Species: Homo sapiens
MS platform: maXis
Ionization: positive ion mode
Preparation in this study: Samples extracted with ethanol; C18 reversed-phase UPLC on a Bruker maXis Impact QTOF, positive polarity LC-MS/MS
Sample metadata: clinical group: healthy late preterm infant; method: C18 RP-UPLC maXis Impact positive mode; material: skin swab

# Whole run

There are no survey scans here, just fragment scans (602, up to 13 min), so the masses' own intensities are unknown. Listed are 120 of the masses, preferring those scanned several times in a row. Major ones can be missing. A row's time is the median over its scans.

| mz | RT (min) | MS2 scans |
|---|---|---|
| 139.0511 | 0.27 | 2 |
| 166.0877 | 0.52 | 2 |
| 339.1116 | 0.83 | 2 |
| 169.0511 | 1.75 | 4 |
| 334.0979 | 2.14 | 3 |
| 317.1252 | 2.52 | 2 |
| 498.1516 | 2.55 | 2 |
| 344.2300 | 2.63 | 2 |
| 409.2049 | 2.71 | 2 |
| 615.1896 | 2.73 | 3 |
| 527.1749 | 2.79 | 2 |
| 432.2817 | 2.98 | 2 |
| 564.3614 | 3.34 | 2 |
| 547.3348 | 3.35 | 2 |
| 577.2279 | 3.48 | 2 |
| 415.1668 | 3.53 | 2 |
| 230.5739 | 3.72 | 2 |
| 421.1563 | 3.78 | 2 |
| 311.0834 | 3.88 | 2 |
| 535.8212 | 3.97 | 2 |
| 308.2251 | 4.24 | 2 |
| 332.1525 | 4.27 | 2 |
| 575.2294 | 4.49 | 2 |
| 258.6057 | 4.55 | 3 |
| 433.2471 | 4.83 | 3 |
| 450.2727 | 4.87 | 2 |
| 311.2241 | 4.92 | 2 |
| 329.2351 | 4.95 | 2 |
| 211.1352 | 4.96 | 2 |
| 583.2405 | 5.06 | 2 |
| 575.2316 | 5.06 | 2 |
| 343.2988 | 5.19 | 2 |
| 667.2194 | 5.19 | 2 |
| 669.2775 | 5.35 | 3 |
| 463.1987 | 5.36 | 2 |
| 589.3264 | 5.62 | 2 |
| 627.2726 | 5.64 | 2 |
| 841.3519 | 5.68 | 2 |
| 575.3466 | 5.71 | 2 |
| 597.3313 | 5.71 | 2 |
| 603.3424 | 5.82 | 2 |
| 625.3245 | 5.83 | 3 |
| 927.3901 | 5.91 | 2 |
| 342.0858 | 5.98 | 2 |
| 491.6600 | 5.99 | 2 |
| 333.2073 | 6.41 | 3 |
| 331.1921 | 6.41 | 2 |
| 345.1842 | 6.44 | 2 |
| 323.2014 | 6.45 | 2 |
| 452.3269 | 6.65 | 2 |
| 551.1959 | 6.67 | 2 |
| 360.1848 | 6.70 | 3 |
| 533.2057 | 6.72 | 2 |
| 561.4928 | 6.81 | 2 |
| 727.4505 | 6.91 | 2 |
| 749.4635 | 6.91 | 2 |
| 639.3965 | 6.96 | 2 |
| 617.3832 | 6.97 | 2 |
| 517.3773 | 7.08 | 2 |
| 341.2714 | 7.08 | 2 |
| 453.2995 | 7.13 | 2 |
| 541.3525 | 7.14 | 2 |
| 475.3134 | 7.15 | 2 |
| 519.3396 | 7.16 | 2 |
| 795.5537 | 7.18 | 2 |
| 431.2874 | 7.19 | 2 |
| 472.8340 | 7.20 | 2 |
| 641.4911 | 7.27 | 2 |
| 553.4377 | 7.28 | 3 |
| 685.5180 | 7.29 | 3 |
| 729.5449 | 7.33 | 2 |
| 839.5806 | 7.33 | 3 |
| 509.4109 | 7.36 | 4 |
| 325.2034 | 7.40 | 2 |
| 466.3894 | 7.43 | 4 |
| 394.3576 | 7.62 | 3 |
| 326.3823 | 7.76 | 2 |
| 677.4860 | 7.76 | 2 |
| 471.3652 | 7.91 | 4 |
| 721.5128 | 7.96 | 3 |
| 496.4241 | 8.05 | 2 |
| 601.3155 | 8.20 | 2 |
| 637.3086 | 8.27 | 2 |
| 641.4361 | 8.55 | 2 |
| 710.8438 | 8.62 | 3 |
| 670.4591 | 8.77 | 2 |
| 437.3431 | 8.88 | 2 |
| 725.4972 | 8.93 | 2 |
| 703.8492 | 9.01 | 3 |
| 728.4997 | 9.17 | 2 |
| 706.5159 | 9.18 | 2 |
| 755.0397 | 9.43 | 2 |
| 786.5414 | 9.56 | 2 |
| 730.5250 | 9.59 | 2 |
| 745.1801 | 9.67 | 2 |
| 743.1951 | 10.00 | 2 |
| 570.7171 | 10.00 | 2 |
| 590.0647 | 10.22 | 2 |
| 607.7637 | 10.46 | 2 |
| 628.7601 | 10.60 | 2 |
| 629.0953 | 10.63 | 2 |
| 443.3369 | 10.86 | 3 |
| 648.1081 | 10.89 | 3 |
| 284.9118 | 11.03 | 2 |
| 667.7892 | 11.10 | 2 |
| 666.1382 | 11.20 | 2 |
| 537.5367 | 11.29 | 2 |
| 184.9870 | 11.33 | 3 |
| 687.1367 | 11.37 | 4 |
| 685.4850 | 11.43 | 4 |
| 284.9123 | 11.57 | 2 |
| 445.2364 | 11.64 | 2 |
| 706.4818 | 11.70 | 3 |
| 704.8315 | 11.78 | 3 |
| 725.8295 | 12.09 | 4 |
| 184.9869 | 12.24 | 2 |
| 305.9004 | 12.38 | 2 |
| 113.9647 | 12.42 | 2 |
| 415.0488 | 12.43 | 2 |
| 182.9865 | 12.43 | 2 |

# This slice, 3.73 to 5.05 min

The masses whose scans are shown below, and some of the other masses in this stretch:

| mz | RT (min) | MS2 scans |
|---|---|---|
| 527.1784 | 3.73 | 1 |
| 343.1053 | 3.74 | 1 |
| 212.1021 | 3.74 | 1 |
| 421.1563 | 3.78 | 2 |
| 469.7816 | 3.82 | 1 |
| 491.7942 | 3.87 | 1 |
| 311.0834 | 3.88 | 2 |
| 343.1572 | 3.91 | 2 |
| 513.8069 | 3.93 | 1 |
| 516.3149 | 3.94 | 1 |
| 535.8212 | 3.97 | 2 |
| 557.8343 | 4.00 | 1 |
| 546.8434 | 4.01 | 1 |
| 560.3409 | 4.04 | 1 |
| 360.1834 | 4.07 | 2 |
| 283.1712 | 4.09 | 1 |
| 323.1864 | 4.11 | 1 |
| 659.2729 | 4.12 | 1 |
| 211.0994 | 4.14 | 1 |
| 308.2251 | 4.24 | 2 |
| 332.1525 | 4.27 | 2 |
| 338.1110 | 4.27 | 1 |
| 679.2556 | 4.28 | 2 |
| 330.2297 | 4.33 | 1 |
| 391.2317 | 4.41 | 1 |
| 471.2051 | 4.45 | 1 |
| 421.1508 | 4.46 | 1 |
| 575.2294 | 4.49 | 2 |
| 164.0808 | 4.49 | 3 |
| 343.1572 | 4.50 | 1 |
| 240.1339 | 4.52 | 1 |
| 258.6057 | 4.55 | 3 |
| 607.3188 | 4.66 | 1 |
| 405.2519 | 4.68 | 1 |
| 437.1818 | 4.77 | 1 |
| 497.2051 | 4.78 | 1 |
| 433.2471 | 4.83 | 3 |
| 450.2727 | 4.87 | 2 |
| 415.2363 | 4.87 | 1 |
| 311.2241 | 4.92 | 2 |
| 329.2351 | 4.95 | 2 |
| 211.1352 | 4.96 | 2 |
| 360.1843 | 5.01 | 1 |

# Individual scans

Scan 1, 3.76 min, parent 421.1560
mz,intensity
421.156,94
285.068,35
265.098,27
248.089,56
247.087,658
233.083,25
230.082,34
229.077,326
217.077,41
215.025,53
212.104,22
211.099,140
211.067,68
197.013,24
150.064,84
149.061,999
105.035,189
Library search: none. Candidate ion formulas, none certain: C15H25N4O10+ 0.11.

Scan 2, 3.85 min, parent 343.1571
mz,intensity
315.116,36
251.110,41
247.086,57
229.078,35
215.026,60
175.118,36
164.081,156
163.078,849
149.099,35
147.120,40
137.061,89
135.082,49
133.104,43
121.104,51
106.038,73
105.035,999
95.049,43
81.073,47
Likely formula C20H22O5 ([M+H]+, ion C20H23O5+). This scan alone may not settle the call.
Assigned peaks: 251.110 C17H15O2+ loss of C3H8O3 | 163.078 C10H11O2+ | 137.061 C8H9O2+ | 135.082 C9H11O+ | 105.035 C7H5O+ | 95.049 C6H7O+
Possible structures for C20H22O5 [M+H]+ (probability): Di(propylene glycol) dibenzoate, CC(COCC(C)OC(=O)c1ccccc1)OC(=O)c1ccccc1, p=0.20 | 3-(3-benzoyloxypropoxy)propyl benzoate, O=C(OCCCOCCCOC(=O)c1ccccc1)c1ccccc1, p=0.07 | not listed, p=0.73

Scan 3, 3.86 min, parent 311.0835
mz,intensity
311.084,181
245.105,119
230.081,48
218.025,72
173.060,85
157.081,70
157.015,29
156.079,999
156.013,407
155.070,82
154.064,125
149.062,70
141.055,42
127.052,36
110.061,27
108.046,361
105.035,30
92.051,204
Likely Sulfadimethoxine, COc1cc(NS(=O)(=O)c2ccc(N)cc2)nc(OC)n1 (C12H14N4O4S, [M+H]+). This scan alone may not settle the call.
Assigned peaks: 311.084 C12H15N4O4S+ precursor | 245.105 C12H13N4O2+ loss of H2O2S | 156.013 C6H6NO2S+ | 155.070 C8H11O3+ | 141.055 C7H9O3+ | 108.046 C6H6NO+ | 92.051 C6H6N+
Possible structures for C12H14N4O4S [M+H]+ (probability): Sulfadimethoxine, COc1cc(NS(=O)(=O)c2ccc(N)cc2)nc(OC)n1, p=0.73 | sulphamoprine, COc1cc(OC)nc(NS(=O)(=O)c2ccc(N)cc2)n1, p=0.08 | Sulfadoxine, COc1ncnc(NS(=O)(=O)c2ccc(N)cc2)c1OC, p=0.05 | not listed, p=0.14

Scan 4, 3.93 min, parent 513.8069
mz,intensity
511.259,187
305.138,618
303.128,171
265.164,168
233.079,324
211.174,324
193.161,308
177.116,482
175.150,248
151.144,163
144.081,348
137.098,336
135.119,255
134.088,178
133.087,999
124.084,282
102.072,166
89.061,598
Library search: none. No formula scored well. Small ions: 137.098 C9H13O+, 89.061 C4H9O2+.

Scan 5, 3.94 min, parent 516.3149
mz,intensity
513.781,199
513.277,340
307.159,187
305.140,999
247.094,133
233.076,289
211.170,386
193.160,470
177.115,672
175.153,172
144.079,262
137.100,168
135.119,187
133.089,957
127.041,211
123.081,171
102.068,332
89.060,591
Tentative composition C26H46NO9+. This scan alone may not settle the call.
Assigned peaks: 247.094 C14H15O4+ | 211.170 C13H23O2+ | 193.160 C13H21O+ | 144.079 C10H10N+ | 135.119 C10H15+ | 123.081 C8H11O+ | 89.060 C4H9O2+

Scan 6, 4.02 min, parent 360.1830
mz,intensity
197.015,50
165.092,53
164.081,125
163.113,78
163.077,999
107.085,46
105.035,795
Tentatively Di(propylene glycol) dibenzoate, CC(COCC(C)OC(=O)c1ccccc1)OC(=O)c1ccccc1 (C20H22O5, [M+NH4]+).
Assigned peaks: 165.092 C10H13O2+ | 163.113 C11H15O+ | 163.077 C10H11O2+ | 107.085 C8H11+ | 105.035 C7H5O+
Possible structures for C20H22O5 [M+NH4]+ (probability): Di(propylene glycol) dibenzoate, CC(COCC(C)OC(=O)c1ccccc1)OC(=O)c1ccccc1, p=0.62 | 2-(2-benzoyloxypropoxy)propyl benzoate, CC(COC(=O)c1ccccc1)OCC(C)OC(=O)c1ccccc1, p=0.14 | 2-(1-benzoyloxypropan-2-yloxy)propyl benzoate, CC(COC(=O)c1ccccc1)OC(C)COC(=O)c1ccccc1, p=0.06 | 3-(3-benzoyloxypropoxy)propyl benzoate, O=C(OCCCOCCCOC(=O)c1ccccc1)c1ccccc1, p=0.04 | not listed, p=0.14

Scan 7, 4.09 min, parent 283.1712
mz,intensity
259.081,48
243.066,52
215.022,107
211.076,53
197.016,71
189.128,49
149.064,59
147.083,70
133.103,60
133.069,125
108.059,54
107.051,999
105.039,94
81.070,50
Tentative composition C19H23O2+. This scan alone may not settle the call.
Assigned peaks: 211.076 C14H11O2+ loss of C5H12 | 189.128 C13H17O+ loss of C6H6O | 133.103 C10H13+ | 107.051 C7H7O+ | 81.070 C6H9+

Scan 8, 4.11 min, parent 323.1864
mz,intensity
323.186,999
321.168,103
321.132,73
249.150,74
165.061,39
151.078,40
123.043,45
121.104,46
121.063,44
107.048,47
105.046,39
Tentative composition C18H27O5+. This scan alone may not settle the call.

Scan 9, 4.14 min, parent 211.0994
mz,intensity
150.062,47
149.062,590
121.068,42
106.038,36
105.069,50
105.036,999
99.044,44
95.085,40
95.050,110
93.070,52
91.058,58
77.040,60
Tentative composition C11H15O4+. This scan alone may not settle the call. Much of the strong signal is not assigned to this ion.

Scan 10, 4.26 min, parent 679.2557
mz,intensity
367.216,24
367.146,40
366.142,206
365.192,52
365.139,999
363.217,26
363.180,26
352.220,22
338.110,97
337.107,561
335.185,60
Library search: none. Candidate ion formulas, none certain: C40H39O10+ 0.23.

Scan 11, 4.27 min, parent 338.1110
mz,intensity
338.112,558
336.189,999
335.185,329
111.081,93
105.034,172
Tentative composition C18H18NaO5+. The selected precursor is its M+1 isotope peak.

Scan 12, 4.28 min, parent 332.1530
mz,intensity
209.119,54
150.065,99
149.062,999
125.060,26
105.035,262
Likely Diethylene glycol dibenzoate, O=C(OCCOCCOC(=O)c1ccccc1)c1ccccc1 (C18H18O5, [M+NH4]+). This scan alone may not settle the call.
Assigned peaks: 209.119 C12H17O3+ | 149.062 C9H9O2+ | 105.035 C7H5O+ benzoyl
Possible structures for C18H18O5 [M+NH4]+ (probability): Diethylene glycol dibenzoate, O=C(OCCOCCOC(=O)c1ccccc1)c1ccccc1, p=0.78 | not listed, p=0.22

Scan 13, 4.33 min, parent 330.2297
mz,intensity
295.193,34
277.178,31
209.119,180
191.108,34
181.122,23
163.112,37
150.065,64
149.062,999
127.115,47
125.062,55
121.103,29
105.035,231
Likely formula C17H28O5 ([M+NH4]+, ion C17H32NO5+). This scan alone may not settle the call.
Assigned peaks: 149.062 C9H9O2+ | 125.062 C7H9O2+ | 105.035 C7H5O+

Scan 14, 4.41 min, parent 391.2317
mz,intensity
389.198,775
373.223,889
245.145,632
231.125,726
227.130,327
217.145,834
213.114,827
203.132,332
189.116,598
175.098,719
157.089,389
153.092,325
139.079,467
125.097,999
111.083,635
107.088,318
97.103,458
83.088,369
Tentative composition C19H35O8+.
Assigned peaks: 373.223 C19H33O7+ loss of H2O | 231.125 C11H19O5+ | 227.130 C12H19O4+ | 217.145 C11H21O4+ | 213.114 C11H17O4+ | 175.098 C8H15O4+ | 153.092 C9H13O2+ | 125.097 C8H13O+ | 111.083 C7H11O+ | 97.103 C7H13+ | 83.088 C6H11+

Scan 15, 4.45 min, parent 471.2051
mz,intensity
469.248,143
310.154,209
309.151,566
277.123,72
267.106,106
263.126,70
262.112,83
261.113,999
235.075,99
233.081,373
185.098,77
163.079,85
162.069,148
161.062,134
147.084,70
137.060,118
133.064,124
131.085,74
Tentative composition C24H32NaO8+. This scan alone may not settle the call.
Assigned peaks: 309.151 C20H21O3+ | 277.123 C17H18NaO2+ | 267.106 C10H19O8+ | 185.098 C13H13O+ | 161.062 C10H9O2+ | 137.060 C8H9O2+

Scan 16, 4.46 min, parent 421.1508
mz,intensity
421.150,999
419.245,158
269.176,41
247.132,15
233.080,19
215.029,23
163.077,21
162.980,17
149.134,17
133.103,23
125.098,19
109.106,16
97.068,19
Tentative composition C19H26NaO9+. This scan alone may not settle the call.

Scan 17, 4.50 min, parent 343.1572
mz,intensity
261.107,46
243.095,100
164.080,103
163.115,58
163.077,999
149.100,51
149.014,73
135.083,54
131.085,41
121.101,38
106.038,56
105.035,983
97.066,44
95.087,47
Tentatively Di(propylene glycol) dibenzoate, CC(COCC(C)OC(=O)c1ccccc1)OC(=O)c1ccccc1 (C20H22O5, [M+H]+).
Assigned peaks: 163.077 C10H11O2+ | 131.085 C10H11+ | 105.035 C7H5O+ | 97.066 C6H9O+ | 95.087 C7H11+
Possible structures for C20H22O5 [M+H]+ (probability): Di(propylene glycol) dibenzoate, CC(COCC(C)OC(=O)c1ccccc1)OC(=O)c1ccccc1, p=0.59 | 2-(2-benzoyloxypropoxy)propyl benzoate, CC(COC(=O)c1ccccc1)OCC(C)OC(=O)c1ccccc1, p=0.11 | 3-(3-benzoyloxypropoxy)propyl benzoate, O=C(OCCCOCCCOC(=O)c1ccccc1)c1ccccc1, p=0.10 | 2-(1-benzoyloxypropan-2-yloxy)propyl benzoate, CC(COC(=O)c1ccccc1)OC(C)COC(=O)c1ccccc1, p=0.09 | not listed, p=0.11

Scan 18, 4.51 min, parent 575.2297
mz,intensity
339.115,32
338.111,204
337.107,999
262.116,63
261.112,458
Tentative composition C31H36NaO9+.

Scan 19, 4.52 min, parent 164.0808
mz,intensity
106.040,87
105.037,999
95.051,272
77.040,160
Tentative composition C10H11O2+. The selected precursor is its M+1 isotope peak.

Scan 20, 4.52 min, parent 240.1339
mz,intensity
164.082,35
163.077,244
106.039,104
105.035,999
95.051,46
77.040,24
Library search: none. Candidate ion formulas, none certain: C11H18N3O3+ 0.77. If right, neutral C11H17N3O3, [M+H]+. If C11H18N3O3+: peaks explained: 163.077 C10H11O2+, 105.035 C7H5O+, 95.051 C6H7O+.

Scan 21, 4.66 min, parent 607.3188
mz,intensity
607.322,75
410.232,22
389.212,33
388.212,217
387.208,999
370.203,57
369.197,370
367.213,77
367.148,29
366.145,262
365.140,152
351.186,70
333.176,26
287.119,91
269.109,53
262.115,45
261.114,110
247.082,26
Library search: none. Candidate ion formulas, none certain: C29H53O9P2+ 0.14.

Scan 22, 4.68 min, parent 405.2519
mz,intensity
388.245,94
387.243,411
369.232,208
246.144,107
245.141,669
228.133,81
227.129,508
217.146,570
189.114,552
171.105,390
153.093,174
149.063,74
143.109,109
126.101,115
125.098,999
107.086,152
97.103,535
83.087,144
Tentative composition C20H37O8+.
Assigned peaks: 369.232 C20H33O6+ loss of 2 H2O | 245.141 C12H21O5+ | 227.129 C12H19O4+ | 217.146 C11H21O4+ | 189.114 C9H17O4+ | 153.093 C9H13O2+ | 143.109 C8H15O2+ | 125.098 C8H13O+ | 107.086 C8H11+ | 97.103 C7H13+ | 83.087 C6H11+

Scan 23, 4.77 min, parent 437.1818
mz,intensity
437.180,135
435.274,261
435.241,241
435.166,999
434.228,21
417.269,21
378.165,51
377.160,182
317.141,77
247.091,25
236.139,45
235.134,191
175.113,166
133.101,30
Tentative composition C20H30NaO9+. This scan alone may not settle the call.

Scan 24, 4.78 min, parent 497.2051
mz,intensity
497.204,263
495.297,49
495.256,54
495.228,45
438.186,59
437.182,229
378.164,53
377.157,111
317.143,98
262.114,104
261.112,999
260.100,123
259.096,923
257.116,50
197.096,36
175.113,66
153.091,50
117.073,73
Likely formula C22H34O11 ([M+Na]+, ion C22H34NaO11+). This scan alone may not settle the call.
Assigned peaks: 497.204 C22H34NaO11+ precursor | 317.143 C11H25O10+ | 175.113 C12H15O+ | 153.091 C9H13O2+

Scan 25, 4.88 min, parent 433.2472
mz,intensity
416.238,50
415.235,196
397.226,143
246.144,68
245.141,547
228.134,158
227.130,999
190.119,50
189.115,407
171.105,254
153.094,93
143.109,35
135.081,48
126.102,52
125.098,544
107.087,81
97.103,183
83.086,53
Reads as magnesium adduct ion (MgC18H39N3O5S+).

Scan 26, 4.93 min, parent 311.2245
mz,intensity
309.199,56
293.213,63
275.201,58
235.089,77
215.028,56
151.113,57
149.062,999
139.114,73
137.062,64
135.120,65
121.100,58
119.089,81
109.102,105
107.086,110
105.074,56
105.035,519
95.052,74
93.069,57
Tentative composition C18H31O4+.
Assigned peaks: 293.213 C18H29O3+ loss of H2O | 275.201 C18H27O2+ loss of 2 H2O | 151.113 C10H15O+ | 149.062 C9H9O2+ | 137.062 C8H9O2+ | 121.100 C9H13+ | 109.102 C8H13+ | 107.086 C8H11+ | 105.035 C7H5O+ | 93.069 C7H9+

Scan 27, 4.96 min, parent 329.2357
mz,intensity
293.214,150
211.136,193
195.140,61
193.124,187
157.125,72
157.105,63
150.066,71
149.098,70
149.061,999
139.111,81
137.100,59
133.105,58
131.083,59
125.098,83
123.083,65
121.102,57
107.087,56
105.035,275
A weak lead: FA 18:2;O3, C18H32O5, [M+H]+.
Assigned peaks: 293.214 C18H29O3+ loss of 2 H2O | 211.136 C12H19O3+ | 195.140 C12H19O2+ | 149.061 C9H9O2+ | 139.111 C9H15O+ | 125.098 C8H13O+ | 121.102 C9H13+ | 107.087 C8H11+ | 105.035 C7H5O+

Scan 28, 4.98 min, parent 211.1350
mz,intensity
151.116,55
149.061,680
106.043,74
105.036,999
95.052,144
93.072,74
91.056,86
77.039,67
Composition C12H19O3+; not identified further. This scan alone may not settle the call. Much of the strong signal is not assigned to this ion.

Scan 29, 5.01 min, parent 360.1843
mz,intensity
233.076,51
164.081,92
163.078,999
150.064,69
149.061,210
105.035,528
Composition C20H26NO5+; not identified further. This scan alone may not settle the call. Much of the strong signal is not assigned to this ion.

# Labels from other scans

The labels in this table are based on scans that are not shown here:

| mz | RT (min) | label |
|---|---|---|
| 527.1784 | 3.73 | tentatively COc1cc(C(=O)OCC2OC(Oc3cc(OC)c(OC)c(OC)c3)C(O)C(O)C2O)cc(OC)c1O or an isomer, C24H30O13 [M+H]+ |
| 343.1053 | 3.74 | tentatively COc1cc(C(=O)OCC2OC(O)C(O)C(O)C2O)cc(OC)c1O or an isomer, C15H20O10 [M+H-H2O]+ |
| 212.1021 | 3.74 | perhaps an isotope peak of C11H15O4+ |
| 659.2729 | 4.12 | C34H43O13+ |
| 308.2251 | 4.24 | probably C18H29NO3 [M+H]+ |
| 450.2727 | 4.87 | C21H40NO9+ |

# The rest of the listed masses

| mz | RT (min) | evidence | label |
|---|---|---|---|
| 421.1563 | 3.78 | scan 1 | unlabelled |
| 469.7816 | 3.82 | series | likely an ethoxylated polymer, in a series 44.026 Da apart in neutral mass |
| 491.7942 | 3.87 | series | likely an ethoxylated polymer, in a series 44.026 Da apart in neutral mass |
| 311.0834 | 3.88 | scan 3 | likely Sulfadimethoxine, C12H14N4O4S [M+H]+, often an added standard |
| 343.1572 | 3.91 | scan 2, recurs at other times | probably C20H22O5 [M+H]+ (perhaps background, or a peak's tail) |
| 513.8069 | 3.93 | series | likely an ethoxylated polymer, in a series 44.026 Da apart in neutral mass |
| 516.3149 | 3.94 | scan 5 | tentatively C26H46NO9+ |
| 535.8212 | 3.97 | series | likely an ethoxylated polymer, in a series 44.026 Da apart in neutral mass |
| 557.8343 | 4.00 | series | likely an ethoxylated polymer, in a series 44.026 Da apart in neutral mass |
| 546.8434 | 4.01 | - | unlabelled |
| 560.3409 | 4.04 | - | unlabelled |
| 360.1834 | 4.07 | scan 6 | tentatively Di(propylene glycol) dibenzoate, C20H22O5 [M+NH4]+, usually a lab contaminant |
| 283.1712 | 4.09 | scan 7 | tentatively C19H23O2+ |
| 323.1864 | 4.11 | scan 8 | tentatively C18H27O5+ |
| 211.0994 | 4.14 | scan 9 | tentatively C11H15O4+ (the spectrum may be mixed) |
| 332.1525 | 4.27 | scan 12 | likely Diethylene glycol dibenzoate, C18H18O5 [M+NH4]+, usually a lab contaminant |
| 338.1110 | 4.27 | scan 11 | perhaps an isotope peak of C18H18NaO5+ |
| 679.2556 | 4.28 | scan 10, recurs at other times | unlabelled (perhaps background, or a peak's tail) |
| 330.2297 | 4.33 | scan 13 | probably C17H28O5 [M+NH4]+ |
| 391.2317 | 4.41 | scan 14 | tentatively C19H35O8+ |
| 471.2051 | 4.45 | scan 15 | tentatively C24H32NaO8+ |
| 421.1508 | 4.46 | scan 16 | tentatively C19H26NaO9+ |
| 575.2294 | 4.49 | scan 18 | tentatively C31H36NaO9+ |
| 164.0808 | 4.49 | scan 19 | perhaps an isotope peak of C10H11O2+ |
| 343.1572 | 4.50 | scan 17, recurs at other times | tentatively Di(propylene glycol) dibenzoate, C20H22O5 [M+H]+, usually a lab contaminant (perhaps background, or a peak's tail) |
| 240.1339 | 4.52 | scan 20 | unlabelled |
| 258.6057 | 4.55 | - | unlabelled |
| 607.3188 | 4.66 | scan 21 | unlabelled |
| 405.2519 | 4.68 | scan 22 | tentatively C20H37O8+ |
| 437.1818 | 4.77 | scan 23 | tentatively C20H30NaO9+ |
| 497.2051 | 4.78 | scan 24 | probably C22H34O11 [M+Na]+ |
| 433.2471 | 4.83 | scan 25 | probably a magnesium adduct ion |
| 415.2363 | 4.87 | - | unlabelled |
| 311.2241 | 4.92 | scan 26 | tentatively C18H31O4+ |
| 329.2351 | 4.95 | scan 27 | tentatively FA 18:2;O3, C18H32O5 [M+H]+ |
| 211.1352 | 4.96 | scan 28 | probably C12H19O3+ (the spectrum may be mixed) |
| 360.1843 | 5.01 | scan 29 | probably C20H26NO5+ (the spectrum may be mixed) |